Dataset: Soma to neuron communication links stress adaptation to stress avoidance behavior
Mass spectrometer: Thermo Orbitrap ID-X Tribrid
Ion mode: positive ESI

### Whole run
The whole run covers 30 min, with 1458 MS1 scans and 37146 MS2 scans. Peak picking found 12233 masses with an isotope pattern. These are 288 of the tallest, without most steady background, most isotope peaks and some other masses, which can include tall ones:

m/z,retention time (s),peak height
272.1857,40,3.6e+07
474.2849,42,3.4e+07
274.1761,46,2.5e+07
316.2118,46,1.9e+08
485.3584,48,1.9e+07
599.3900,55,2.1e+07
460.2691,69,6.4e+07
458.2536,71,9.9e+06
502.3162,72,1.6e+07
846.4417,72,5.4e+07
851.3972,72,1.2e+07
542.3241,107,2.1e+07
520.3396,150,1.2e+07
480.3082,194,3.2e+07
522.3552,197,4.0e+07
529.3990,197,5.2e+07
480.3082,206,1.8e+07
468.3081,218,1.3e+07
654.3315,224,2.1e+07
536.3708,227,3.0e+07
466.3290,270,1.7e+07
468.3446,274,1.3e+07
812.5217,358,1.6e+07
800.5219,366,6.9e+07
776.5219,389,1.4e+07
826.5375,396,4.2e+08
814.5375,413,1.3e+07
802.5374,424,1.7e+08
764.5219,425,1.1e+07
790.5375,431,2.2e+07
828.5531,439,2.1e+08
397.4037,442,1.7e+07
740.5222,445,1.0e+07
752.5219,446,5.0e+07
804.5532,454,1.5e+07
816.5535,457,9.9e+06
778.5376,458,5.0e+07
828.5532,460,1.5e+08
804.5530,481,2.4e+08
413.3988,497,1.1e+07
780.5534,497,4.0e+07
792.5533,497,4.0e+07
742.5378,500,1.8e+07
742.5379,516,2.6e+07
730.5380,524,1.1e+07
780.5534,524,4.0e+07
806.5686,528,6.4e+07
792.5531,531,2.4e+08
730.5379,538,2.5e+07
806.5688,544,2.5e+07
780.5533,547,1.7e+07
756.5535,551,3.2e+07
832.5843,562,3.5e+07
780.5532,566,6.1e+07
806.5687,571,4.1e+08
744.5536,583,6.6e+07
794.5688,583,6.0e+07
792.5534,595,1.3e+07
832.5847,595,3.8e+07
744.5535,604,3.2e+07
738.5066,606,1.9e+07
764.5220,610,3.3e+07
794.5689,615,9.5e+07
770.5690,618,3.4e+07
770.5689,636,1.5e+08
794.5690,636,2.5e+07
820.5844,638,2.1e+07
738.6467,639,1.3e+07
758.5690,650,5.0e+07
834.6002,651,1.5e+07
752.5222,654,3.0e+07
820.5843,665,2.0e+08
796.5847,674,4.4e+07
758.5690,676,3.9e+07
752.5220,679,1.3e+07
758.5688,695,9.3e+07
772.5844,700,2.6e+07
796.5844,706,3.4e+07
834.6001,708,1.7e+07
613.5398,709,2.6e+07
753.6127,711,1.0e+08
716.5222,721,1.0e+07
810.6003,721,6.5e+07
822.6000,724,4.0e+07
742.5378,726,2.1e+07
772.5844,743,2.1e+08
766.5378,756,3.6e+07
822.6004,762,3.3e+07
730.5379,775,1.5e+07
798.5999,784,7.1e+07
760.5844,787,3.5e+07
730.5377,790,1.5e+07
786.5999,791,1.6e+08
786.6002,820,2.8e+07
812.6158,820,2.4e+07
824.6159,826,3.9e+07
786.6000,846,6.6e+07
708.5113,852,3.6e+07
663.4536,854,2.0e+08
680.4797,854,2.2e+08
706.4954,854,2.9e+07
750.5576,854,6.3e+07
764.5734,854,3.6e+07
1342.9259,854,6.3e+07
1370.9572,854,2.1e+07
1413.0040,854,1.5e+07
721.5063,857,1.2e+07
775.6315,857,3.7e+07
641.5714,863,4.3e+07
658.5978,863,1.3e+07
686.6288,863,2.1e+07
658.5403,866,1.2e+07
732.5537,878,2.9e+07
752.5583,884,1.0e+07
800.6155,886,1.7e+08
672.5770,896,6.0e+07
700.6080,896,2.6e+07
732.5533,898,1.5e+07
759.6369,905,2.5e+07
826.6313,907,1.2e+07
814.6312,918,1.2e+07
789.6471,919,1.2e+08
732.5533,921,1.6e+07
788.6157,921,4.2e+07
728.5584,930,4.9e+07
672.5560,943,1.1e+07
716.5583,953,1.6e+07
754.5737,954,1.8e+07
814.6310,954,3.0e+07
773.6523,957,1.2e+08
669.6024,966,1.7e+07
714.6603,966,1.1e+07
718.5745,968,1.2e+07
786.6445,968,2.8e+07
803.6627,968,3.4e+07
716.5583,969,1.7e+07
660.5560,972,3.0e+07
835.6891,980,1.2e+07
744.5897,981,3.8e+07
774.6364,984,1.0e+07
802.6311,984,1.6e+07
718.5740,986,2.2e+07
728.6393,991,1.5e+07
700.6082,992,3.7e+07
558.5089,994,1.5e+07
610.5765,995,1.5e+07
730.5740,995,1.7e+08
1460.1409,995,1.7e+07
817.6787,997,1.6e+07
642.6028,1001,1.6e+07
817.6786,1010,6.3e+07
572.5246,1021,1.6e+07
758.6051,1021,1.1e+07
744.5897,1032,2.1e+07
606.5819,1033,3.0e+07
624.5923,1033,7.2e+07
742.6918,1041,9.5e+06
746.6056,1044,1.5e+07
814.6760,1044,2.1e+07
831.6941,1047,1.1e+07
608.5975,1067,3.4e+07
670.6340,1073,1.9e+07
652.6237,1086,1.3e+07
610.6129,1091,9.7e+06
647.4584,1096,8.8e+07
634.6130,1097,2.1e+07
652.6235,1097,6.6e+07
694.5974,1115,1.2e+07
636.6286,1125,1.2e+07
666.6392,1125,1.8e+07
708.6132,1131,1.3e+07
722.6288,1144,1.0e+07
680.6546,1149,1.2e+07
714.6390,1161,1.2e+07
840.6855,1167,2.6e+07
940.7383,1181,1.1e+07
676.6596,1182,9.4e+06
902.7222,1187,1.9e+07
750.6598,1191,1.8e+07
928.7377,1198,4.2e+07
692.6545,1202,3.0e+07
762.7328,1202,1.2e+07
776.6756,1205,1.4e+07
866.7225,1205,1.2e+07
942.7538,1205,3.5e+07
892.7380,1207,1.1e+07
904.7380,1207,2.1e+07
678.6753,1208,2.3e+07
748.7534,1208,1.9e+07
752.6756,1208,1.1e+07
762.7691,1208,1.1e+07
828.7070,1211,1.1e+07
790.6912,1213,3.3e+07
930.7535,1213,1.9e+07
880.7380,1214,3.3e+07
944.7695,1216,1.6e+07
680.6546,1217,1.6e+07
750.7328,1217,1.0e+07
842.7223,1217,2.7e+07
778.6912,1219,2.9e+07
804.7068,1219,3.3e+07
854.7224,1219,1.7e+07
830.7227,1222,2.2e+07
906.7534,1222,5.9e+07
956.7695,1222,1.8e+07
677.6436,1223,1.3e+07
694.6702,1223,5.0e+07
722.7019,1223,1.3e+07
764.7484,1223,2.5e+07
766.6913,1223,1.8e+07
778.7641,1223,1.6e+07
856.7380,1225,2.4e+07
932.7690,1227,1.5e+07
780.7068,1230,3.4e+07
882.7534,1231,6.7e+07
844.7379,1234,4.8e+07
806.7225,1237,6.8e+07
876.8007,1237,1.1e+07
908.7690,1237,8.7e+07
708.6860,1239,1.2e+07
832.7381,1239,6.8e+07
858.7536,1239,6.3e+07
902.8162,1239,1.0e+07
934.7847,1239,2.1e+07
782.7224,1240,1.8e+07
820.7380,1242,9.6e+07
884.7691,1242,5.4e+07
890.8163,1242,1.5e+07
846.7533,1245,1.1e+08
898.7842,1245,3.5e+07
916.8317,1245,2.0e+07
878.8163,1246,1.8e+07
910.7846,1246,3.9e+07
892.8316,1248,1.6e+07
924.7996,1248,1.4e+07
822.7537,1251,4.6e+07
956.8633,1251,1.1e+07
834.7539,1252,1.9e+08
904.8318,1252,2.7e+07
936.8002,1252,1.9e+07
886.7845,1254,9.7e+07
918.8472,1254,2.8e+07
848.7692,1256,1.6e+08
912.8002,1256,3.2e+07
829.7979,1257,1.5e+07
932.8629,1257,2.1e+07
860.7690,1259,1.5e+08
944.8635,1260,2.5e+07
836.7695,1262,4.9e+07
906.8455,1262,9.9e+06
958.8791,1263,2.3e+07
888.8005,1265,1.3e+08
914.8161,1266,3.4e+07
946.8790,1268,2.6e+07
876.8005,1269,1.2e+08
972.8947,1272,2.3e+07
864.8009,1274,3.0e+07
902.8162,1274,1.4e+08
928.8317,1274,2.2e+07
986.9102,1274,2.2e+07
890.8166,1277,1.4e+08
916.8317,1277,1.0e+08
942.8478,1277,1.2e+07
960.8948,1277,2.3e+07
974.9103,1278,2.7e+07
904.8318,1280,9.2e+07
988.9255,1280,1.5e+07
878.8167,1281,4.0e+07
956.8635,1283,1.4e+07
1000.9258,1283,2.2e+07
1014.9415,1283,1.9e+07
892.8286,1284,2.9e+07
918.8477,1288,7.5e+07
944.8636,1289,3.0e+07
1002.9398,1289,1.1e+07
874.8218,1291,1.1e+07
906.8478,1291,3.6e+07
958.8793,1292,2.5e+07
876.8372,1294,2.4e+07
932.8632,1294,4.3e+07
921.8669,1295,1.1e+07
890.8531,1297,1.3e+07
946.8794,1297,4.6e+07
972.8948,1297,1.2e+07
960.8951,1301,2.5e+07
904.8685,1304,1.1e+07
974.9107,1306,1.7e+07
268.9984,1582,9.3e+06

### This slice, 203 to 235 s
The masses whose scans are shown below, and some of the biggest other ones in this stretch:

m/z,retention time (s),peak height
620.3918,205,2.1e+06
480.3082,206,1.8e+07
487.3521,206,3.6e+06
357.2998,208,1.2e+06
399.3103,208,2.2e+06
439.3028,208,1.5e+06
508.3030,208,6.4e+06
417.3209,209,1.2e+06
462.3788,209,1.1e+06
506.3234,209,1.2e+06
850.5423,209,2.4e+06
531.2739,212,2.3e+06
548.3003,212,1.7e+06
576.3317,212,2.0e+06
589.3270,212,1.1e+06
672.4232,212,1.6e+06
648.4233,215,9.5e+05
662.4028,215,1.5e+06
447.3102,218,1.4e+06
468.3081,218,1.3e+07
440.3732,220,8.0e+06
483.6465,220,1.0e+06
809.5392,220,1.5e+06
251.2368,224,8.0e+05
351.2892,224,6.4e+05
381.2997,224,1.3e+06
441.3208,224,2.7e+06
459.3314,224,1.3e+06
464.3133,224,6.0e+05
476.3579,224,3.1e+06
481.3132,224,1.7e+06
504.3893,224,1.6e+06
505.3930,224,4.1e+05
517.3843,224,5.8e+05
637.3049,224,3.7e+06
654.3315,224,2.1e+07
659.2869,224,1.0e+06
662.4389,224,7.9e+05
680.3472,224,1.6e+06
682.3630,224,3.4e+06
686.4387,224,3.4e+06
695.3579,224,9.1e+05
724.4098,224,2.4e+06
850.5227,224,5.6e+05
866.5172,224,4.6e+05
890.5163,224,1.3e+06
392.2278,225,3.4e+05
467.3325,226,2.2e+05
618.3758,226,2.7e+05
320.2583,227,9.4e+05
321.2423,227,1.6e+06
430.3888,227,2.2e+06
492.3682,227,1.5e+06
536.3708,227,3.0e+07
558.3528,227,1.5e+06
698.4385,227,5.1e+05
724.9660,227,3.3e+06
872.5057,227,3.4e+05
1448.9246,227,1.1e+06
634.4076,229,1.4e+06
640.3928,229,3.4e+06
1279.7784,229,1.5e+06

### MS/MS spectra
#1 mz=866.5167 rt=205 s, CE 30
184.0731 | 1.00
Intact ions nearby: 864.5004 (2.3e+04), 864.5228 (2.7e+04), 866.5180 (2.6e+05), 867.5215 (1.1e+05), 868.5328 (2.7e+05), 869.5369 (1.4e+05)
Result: Tentative composition C46H77NO12P+. Confidence 0.62.
Assigned peaks: 184.0731 C5H15NO4P+
Chance of each structure for C46H76NO12P [M+H]+: CCC=CCC(O)C=CC=CC=CC=CC(O)C(O)CCCC(=O)OCC(COP(=O)([O-])OCC[N+](C)(C)C)OC(=O)CCCCCCCCc1oc(CCC)c(C)c1C 0.22; CCC=CCC(O)C=CC=CC=CC=CC(O)C(O)CCCC(=O)OC(COC(=O)CCCCCCCCc1oc(CCC)c(C)c1C)COP(=O)([O-])OCC[N+](C)(C)C 0.20; none of these 0.58

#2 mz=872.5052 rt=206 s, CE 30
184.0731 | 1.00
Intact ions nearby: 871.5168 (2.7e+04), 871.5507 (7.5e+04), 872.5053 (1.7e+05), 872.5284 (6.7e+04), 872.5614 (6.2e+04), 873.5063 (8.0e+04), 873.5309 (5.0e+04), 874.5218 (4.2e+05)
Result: Tentative composition C46H76NNaO11P+. Another ion of the same compound would help confirm this. Confidence 0.81.

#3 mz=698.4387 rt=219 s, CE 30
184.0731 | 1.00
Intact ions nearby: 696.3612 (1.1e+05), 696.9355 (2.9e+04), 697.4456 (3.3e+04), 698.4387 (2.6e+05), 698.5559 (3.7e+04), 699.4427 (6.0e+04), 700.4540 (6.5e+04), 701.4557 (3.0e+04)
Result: Tentative composition C35H66NNaO9P+. Another ion of the same compound would help confirm this. Confidence 0.65.

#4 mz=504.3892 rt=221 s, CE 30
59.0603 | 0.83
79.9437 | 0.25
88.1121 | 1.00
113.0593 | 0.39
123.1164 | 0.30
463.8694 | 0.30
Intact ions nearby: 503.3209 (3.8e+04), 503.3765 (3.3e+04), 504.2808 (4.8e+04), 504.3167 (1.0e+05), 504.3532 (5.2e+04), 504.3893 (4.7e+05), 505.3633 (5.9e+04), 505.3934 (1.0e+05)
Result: Fragments with one fitting formula: 123.1164 C9H15+, 113.0593 C6H9O2+, 88.1121 C5H14N+, 59.0603 C2H7N2+. Formula: undetermined. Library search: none.

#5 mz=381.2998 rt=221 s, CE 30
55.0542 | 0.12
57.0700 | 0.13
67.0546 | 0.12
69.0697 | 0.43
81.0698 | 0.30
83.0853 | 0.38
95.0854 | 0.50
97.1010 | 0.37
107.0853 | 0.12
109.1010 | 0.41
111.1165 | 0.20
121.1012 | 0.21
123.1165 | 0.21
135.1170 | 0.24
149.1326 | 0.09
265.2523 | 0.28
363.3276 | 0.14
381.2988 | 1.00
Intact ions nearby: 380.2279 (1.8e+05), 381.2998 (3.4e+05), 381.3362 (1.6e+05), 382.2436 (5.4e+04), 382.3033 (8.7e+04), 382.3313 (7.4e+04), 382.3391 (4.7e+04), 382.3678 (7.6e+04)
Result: Composition C23H41O4+; not identified further. Confidence 1.00. Class: Glycerolipids.
Assigned peaks: 381.2988 C23H41O4+ (precursor); 265.2523 C18H33O+; 149.1326 C11H17+; 135.1170 C10H15+; 123.1165 C9H15+; 121.1012 C9H13+; 111.1165 C8H15+; 109.1010 C8H13+; 107.0853 C8H11+; 97.1010 C7H13+; 95.0854 C7H11+; 83.0853 C6H11+; 81.0698 C6H9+; 69.0697 C5H9+; 67.0546 C5H7+; 57.0700 C4H9+; 55.0542 C4H7+

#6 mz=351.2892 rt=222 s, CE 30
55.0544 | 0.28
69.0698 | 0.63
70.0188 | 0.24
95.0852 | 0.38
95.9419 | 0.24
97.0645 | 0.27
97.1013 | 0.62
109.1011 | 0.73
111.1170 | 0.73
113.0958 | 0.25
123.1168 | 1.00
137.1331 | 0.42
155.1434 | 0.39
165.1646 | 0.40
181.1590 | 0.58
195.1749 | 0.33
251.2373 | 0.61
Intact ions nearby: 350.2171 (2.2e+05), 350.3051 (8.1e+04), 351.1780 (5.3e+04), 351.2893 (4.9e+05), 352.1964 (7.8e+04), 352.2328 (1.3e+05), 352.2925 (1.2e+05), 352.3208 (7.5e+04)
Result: Composition C22H39O3+; not identified further. Confidence 1.00.
Assigned peaks: 251.2373 C17H31O+; 181.1590 C12H21O+; 155.1434 C10H19O+; 137.1331 C10H17+; 123.1168 C9H15+; 113.0958 C7H13O+; 111.1170 C8H15+; 109.1011 C8H13+; 97.1013 C7H13+; 97.0645 C6H9O+; 95.0852 C7H11+; 69.0698 C5H9+; 55.0544 C4H7+

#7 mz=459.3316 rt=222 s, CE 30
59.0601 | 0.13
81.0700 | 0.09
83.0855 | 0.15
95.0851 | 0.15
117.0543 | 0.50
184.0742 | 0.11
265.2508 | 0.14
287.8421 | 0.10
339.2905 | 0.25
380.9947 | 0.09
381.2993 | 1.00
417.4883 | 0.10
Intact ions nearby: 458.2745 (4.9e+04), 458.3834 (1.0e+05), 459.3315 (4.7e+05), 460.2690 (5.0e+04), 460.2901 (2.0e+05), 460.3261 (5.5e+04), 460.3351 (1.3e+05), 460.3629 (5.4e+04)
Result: Likely formula C25H46O7 ([M+H]+, ion C25H47O7+). Confidence 0.95.
Assigned peaks: 381.2993 C23H41O4+ (C2H6O3 lost); 117.0543 C5H9O3+; 95.0851 C7H11+; 83.0855 C6H11+; 81.0700 C6H9+
Chance of each structure for C25H46O7 [M+H]+: CCCCCCCCCCCCCCCC(CC(=O)OC(CO)COC(C)=O)OC(C)=O 0.09; none of these 0.91

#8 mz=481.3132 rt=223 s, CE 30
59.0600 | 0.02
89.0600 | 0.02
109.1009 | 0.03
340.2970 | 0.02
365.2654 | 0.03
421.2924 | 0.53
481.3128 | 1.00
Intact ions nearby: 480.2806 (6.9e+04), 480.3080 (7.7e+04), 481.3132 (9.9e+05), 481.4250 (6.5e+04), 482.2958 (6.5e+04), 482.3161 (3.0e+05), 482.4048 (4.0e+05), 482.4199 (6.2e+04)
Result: Comes out with scan 7, and the two masses fit one molecule, C25H46O7, as [M+H]+ there and [M+Na]+ here. The ion is then C25H46NaO7+.
Assigned peaks: 481.3128 C25H46NaO7+ (precursor); 421.2924 C23H42NaO5+ (C2H4O2 lost); 365.2654 C20H38NaO4+; 109.1009 C8H13+

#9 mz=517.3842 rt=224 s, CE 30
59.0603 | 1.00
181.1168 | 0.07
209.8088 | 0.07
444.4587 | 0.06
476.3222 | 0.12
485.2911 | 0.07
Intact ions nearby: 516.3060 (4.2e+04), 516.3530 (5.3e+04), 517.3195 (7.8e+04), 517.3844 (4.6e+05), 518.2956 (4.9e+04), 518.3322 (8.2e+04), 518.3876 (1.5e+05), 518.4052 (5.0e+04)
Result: Composition C27H53N2O7+; not identified further. Another ion of the same compound would help confirm this. Confidence 0.95.
Assigned peaks: 59.0603 C2H7N2+

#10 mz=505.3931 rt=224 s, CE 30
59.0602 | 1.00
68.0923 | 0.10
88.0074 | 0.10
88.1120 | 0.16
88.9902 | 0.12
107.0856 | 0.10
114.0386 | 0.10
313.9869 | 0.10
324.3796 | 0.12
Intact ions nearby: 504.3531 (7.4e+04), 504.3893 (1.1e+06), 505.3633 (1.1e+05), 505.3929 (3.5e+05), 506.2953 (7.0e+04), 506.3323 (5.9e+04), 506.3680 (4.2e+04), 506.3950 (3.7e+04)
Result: Fragments with one fitting formula: 107.0856 C8H11+, 88.1120 C5H14N+, 59.0602 C2H7N2+. Formula: undetermined. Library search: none.

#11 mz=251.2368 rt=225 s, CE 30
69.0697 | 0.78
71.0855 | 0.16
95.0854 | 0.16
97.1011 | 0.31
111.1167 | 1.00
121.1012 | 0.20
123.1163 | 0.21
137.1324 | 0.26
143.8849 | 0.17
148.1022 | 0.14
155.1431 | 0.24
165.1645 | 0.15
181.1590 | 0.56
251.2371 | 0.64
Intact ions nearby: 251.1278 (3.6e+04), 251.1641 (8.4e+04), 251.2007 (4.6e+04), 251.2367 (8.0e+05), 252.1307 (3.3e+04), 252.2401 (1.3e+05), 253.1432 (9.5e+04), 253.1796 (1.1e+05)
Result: Appears at about the same time as scan 6, whose fragments include this mass, so it may be a piece formed before the scan. Going by this scan only: Composition C17H31O+; not identified further. Confidence 0.96.
Assigned peaks: 251.2371 C17H31O+ (precursor); 181.1590 C12H21O+ (C5H10 lost); 155.1431 C10H19O+ (C7H12 lost); 137.1324 C10H17+; 123.1163 C9H15+; 121.1012 C9H13+; 111.1167 C8H15+; 97.1011 C7H13+; 95.0854 C7H11+; 71.0855 C5H11+; 69.0697 C5H9+

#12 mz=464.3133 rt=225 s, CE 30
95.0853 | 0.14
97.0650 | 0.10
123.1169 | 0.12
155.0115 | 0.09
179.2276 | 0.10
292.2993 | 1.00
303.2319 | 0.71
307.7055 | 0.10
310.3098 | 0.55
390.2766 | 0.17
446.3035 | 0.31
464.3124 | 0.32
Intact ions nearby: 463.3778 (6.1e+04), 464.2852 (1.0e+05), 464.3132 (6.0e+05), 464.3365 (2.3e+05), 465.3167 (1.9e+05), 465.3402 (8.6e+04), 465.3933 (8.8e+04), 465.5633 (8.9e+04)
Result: Tentatively the lipid LPE O-18:2 (C23H46NO6P, [M+H]+). Confidence 0.62.
Assigned peaks: 464.3124 C23H47NO6P+ (precursor); 390.2766 C20H41NO4P+ (C3H6O2 lost); 310.3098 C20H40NO+; 303.2319 C20H31O2+; 292.2993 C20H38N+; 123.1169 C9H15+; 97.0650 C6H9O+; 95.0853 C7H11+

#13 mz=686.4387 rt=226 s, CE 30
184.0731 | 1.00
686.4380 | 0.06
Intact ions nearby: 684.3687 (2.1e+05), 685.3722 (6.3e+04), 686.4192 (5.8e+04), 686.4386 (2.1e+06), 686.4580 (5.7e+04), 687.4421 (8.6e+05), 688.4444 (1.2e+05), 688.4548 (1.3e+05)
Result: Probably PS 30:2, C36H66NO10P, as [M+H-H2O]+. Confidence 0.72.
Assigned peaks: 686.4380 C36H65NO9P+ (precursor); 184.0731 C5H15NO4P+

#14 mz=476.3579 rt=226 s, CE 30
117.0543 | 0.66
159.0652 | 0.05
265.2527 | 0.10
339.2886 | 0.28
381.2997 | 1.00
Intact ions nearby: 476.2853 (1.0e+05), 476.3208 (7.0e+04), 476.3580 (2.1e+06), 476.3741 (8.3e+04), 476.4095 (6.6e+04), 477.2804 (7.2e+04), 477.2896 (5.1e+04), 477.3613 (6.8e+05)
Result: Appears at about the same time as scan 7, and together they fit one molecule, C25H46O7, as [M+H]+ there and [M+NH4]+ here. So this ion is probably C25H50NO7+.
Assigned peaks: 381.2997 C23H41O4+; 339.2886 C21H39O3+; 265.2527 C18H33O+; 159.0652 C7H11O4+; 117.0543 C5H9O3+
Chance of each structure for C25H46O7 [M+NH4]+: CCCCCCCCCCCCCCCC(CC(=O)OC(CO)COC(C)=O)OC(C)=O 0.09; none of these 0.91

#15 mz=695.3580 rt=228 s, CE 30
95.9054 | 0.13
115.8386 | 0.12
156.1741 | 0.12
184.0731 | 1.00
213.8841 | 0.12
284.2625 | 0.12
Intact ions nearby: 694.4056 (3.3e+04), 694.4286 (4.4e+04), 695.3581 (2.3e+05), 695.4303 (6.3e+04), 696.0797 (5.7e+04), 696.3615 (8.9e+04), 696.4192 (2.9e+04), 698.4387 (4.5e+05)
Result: Tentative composition C35H57N2O8P2+. Another ion of the same compound would help confirm this. Confidence 0.68.
Assigned peaks: 184.0731 C5H15NO4P+; 156.1741 C10H22N+

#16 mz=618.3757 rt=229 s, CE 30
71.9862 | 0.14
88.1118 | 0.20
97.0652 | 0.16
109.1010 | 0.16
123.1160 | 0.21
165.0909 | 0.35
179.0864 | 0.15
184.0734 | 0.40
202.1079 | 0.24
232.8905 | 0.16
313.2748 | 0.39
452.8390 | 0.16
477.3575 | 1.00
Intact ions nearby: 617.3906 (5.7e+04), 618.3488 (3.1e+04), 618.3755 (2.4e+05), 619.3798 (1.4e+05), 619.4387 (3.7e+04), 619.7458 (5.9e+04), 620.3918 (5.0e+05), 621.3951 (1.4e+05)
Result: Tentative composition C31H57NO9P+. Confidence 0.71.
Assigned peaks: 477.3575 C29H49O5+; 313.2748 C22H35N+•; 202.1079 C9H16NO4+; 184.0734 C5H15NO4P+; 165.0909 C10H13O2+; 123.1160 C9H15+; 109.1010 C8H13+; 97.0652 C6H9O+; 88.1118 C5H14N+

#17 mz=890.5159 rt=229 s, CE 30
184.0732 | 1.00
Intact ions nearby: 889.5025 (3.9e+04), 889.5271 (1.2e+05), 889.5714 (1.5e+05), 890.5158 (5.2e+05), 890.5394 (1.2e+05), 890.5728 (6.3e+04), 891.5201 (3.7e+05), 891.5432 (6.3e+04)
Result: Tentative composition C46H78NNaO12P+. Another ion of the same compound would help confirm this. Confidence 0.54.

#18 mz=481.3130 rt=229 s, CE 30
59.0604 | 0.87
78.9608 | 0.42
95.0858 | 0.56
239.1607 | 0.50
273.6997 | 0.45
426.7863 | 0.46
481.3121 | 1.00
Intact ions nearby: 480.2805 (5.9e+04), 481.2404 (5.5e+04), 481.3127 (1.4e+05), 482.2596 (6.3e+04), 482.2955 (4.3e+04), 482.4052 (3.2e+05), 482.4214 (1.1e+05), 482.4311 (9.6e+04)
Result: Comes out with scan 7, and together they fit one molecule, C25H46O7, as [M+H]+ there and [M+Na]+ here. So this ion is probably C25H46NaO7+.

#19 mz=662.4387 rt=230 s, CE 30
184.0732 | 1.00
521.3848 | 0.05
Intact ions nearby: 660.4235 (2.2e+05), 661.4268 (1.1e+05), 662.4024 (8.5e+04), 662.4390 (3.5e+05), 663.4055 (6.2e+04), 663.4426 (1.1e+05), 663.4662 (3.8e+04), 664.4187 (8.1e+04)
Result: Probably PS O-28:2, C34H64NO9P, as [M+H]+. Confidence 0.74.
Assigned peaks: 184.0732 C5H15NO4P+

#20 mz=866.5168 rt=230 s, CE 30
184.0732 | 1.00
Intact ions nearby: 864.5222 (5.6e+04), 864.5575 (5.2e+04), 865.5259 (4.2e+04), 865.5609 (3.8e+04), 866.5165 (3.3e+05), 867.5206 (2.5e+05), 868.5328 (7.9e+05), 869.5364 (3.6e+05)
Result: Tentative composition C46H77NO12P+. Confidence 0.62.
Assigned peaks: 184.0732 C5H15NO4P+
Chance of each structure for C46H76NO12P [M+H]+: CCC=CCC(O)C=CC=CC=CC=CC(O)C(O)CCCC(=O)OCC(COP(=O)([O-])OCC[N+](C)(C)C)OC(=O)CCCCCCCCc1oc(CCC)c(C)c1C 0.22; CCC=CCC(O)C=CC=CC=CC=CC(O)C(O)CCCC(=O)OC(COC(=O)CCCCCCCCc1oc(CCC)c(C)c1C)COP(=O)([O-])OCC[N+](C)(C)C 0.20; none of these 0.58

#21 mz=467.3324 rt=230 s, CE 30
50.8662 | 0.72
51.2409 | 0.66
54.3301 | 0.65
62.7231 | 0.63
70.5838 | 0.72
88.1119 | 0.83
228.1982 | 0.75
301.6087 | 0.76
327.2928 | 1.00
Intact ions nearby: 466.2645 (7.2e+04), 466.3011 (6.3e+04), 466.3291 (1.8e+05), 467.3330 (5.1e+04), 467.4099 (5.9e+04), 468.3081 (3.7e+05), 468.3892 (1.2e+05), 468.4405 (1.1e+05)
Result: Tentative composition C23H49NO6P+. What was isolated is the M+1 isotope of that ion. The spectrum may be mixed.

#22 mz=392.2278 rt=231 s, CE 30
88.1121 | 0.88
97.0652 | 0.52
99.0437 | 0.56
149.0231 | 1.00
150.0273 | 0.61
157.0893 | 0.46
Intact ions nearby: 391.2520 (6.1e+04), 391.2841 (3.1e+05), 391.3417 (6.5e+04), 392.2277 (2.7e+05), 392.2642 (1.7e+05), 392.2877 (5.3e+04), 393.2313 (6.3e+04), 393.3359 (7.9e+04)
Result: Tentative composition C18H34NO8+. A better scan would help confirm this. Confidence 0.73. The spectrum may be mixed.
Assigned peaks: 149.0231 C8H5O3+; 99.0437 C5H7O2+; 97.0652 C6H9O+; 88.1121 C5H14N+

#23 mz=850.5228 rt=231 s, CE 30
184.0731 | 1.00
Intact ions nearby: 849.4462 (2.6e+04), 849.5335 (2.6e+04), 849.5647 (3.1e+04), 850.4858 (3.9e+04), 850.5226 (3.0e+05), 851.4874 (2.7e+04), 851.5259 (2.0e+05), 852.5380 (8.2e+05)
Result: Tentative composition C46H77NO11P+. Confidence 0.82.
Assigned peaks: 184.0731 C5H15NO4P+

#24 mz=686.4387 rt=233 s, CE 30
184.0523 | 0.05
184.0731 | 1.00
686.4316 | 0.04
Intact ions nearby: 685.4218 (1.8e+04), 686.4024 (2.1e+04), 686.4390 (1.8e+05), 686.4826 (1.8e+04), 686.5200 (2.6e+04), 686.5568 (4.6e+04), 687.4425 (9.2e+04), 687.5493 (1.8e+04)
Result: Tentatively the lipid PS O-30:4 (C36H64NO9P, [M+H]+). Confidence 0.62.
Assigned peaks: 686.4316 C36H65NO9P+ (precursor); 184.0731 C5H15NO4P+

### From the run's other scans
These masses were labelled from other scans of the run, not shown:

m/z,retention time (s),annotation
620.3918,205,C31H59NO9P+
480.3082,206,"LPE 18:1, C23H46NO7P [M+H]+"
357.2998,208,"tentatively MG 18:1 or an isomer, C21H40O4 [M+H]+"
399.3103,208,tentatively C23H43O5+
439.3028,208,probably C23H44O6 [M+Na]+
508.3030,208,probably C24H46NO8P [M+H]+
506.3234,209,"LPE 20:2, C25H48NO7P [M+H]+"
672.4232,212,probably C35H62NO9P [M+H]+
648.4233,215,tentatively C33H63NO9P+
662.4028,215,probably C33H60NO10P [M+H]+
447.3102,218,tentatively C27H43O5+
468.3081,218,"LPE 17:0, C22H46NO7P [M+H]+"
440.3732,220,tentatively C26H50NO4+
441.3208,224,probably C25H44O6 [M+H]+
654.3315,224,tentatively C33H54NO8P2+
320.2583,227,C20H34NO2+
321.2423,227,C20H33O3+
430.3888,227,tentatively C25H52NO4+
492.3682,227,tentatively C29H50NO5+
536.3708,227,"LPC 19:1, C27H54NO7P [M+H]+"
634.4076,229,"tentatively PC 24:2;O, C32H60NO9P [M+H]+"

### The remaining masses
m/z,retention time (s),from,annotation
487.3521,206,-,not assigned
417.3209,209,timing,probably [M+H]+ of the molecule that gives 439.3028 (C23H44O6)
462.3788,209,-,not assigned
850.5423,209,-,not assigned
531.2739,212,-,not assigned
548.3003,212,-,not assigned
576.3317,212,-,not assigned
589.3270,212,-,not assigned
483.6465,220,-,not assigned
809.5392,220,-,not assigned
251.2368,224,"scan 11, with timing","C17H31O+, probably an in-source fragment of the molecule that gives 351.2892 (C22H39O3+)"
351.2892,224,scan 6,C22H39O3+
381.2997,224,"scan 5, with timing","C23H41O4+, probably an in-source fragment of the molecule that gives 476.3579 (C25H46O7)"
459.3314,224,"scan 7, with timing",probably [M+H]+ of the molecule that gives 476.3579 (C25H46O7)
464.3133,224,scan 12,"tentatively LPE O-18:2, C23H46NO6P [M+H]+"
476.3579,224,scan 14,probably C25H46O7 [M+NH4]+
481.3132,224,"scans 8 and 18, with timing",probably [M+Na]+ of the molecule that gives 476.3579 (C25H46O7)
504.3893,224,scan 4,not assigned
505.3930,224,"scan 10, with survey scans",probably an isotope peak of 504.3893
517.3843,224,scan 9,probably C27H53N2O7+
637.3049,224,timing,probably [M+H]+ of the molecule that gives 654.3315 (tentatively C33H50O8P2)
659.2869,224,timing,probably [M+Na]+ of the molecule that gives 654.3315 (tentatively C33H50O8P2)
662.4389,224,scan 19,"likely PS O-28:2, C34H64NO9P [M+H]+"
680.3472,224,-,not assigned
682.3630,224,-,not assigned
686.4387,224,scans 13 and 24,"likely PS 30:2, C36H66NO10P [M+H-H2O]+"
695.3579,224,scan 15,tentatively C35H57N2O8P2+
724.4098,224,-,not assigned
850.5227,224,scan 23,tentatively C46H77NO11P+
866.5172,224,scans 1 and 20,tentatively C46H77NO12P+
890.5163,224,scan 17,tentatively C46H78NNaO12P+
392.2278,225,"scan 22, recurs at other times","tentatively C18H34NO8+ (the spectrum may be mixed) (perhaps background, or a peak's tail)"
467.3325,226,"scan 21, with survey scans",probably an isotope peak of 466.3290
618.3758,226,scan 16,tentatively C31H57NO9P+
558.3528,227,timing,probably [M+Na]+ of the molecule that gives 536.3708 (LPC 19:1)
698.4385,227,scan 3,tentatively C35H66NNaO9P+
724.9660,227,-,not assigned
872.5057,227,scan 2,tentatively C46H76NNaO11P+
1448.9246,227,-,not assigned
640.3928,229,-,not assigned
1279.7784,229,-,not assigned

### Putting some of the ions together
- At 208 s, 2 masses probably come from one molecule, C23H44O6: 439.3028 [M+Na]+ and 417.3209 [M+H]+.
- At 224 s, 4 masses probably come from one molecule, C25H46O7: 476.3579 [M+NH4]+, 459.3314 [M+H]+, 481.3132 [M+Na]+ and 381.2997 fragment.
- At 224 s, 3 masses probably come from one molecule, C33H50O8P2: 654.3315 [M+NH4]+, 637.3049 [M+H]+ and 659.2869 [M+Na]+.
- At 227 s, 2 masses probably come from one molecule, LPC 19:1 (C27H54NO7P): 536.3708 [M+H]+ and 558.3528 [M+Na]+.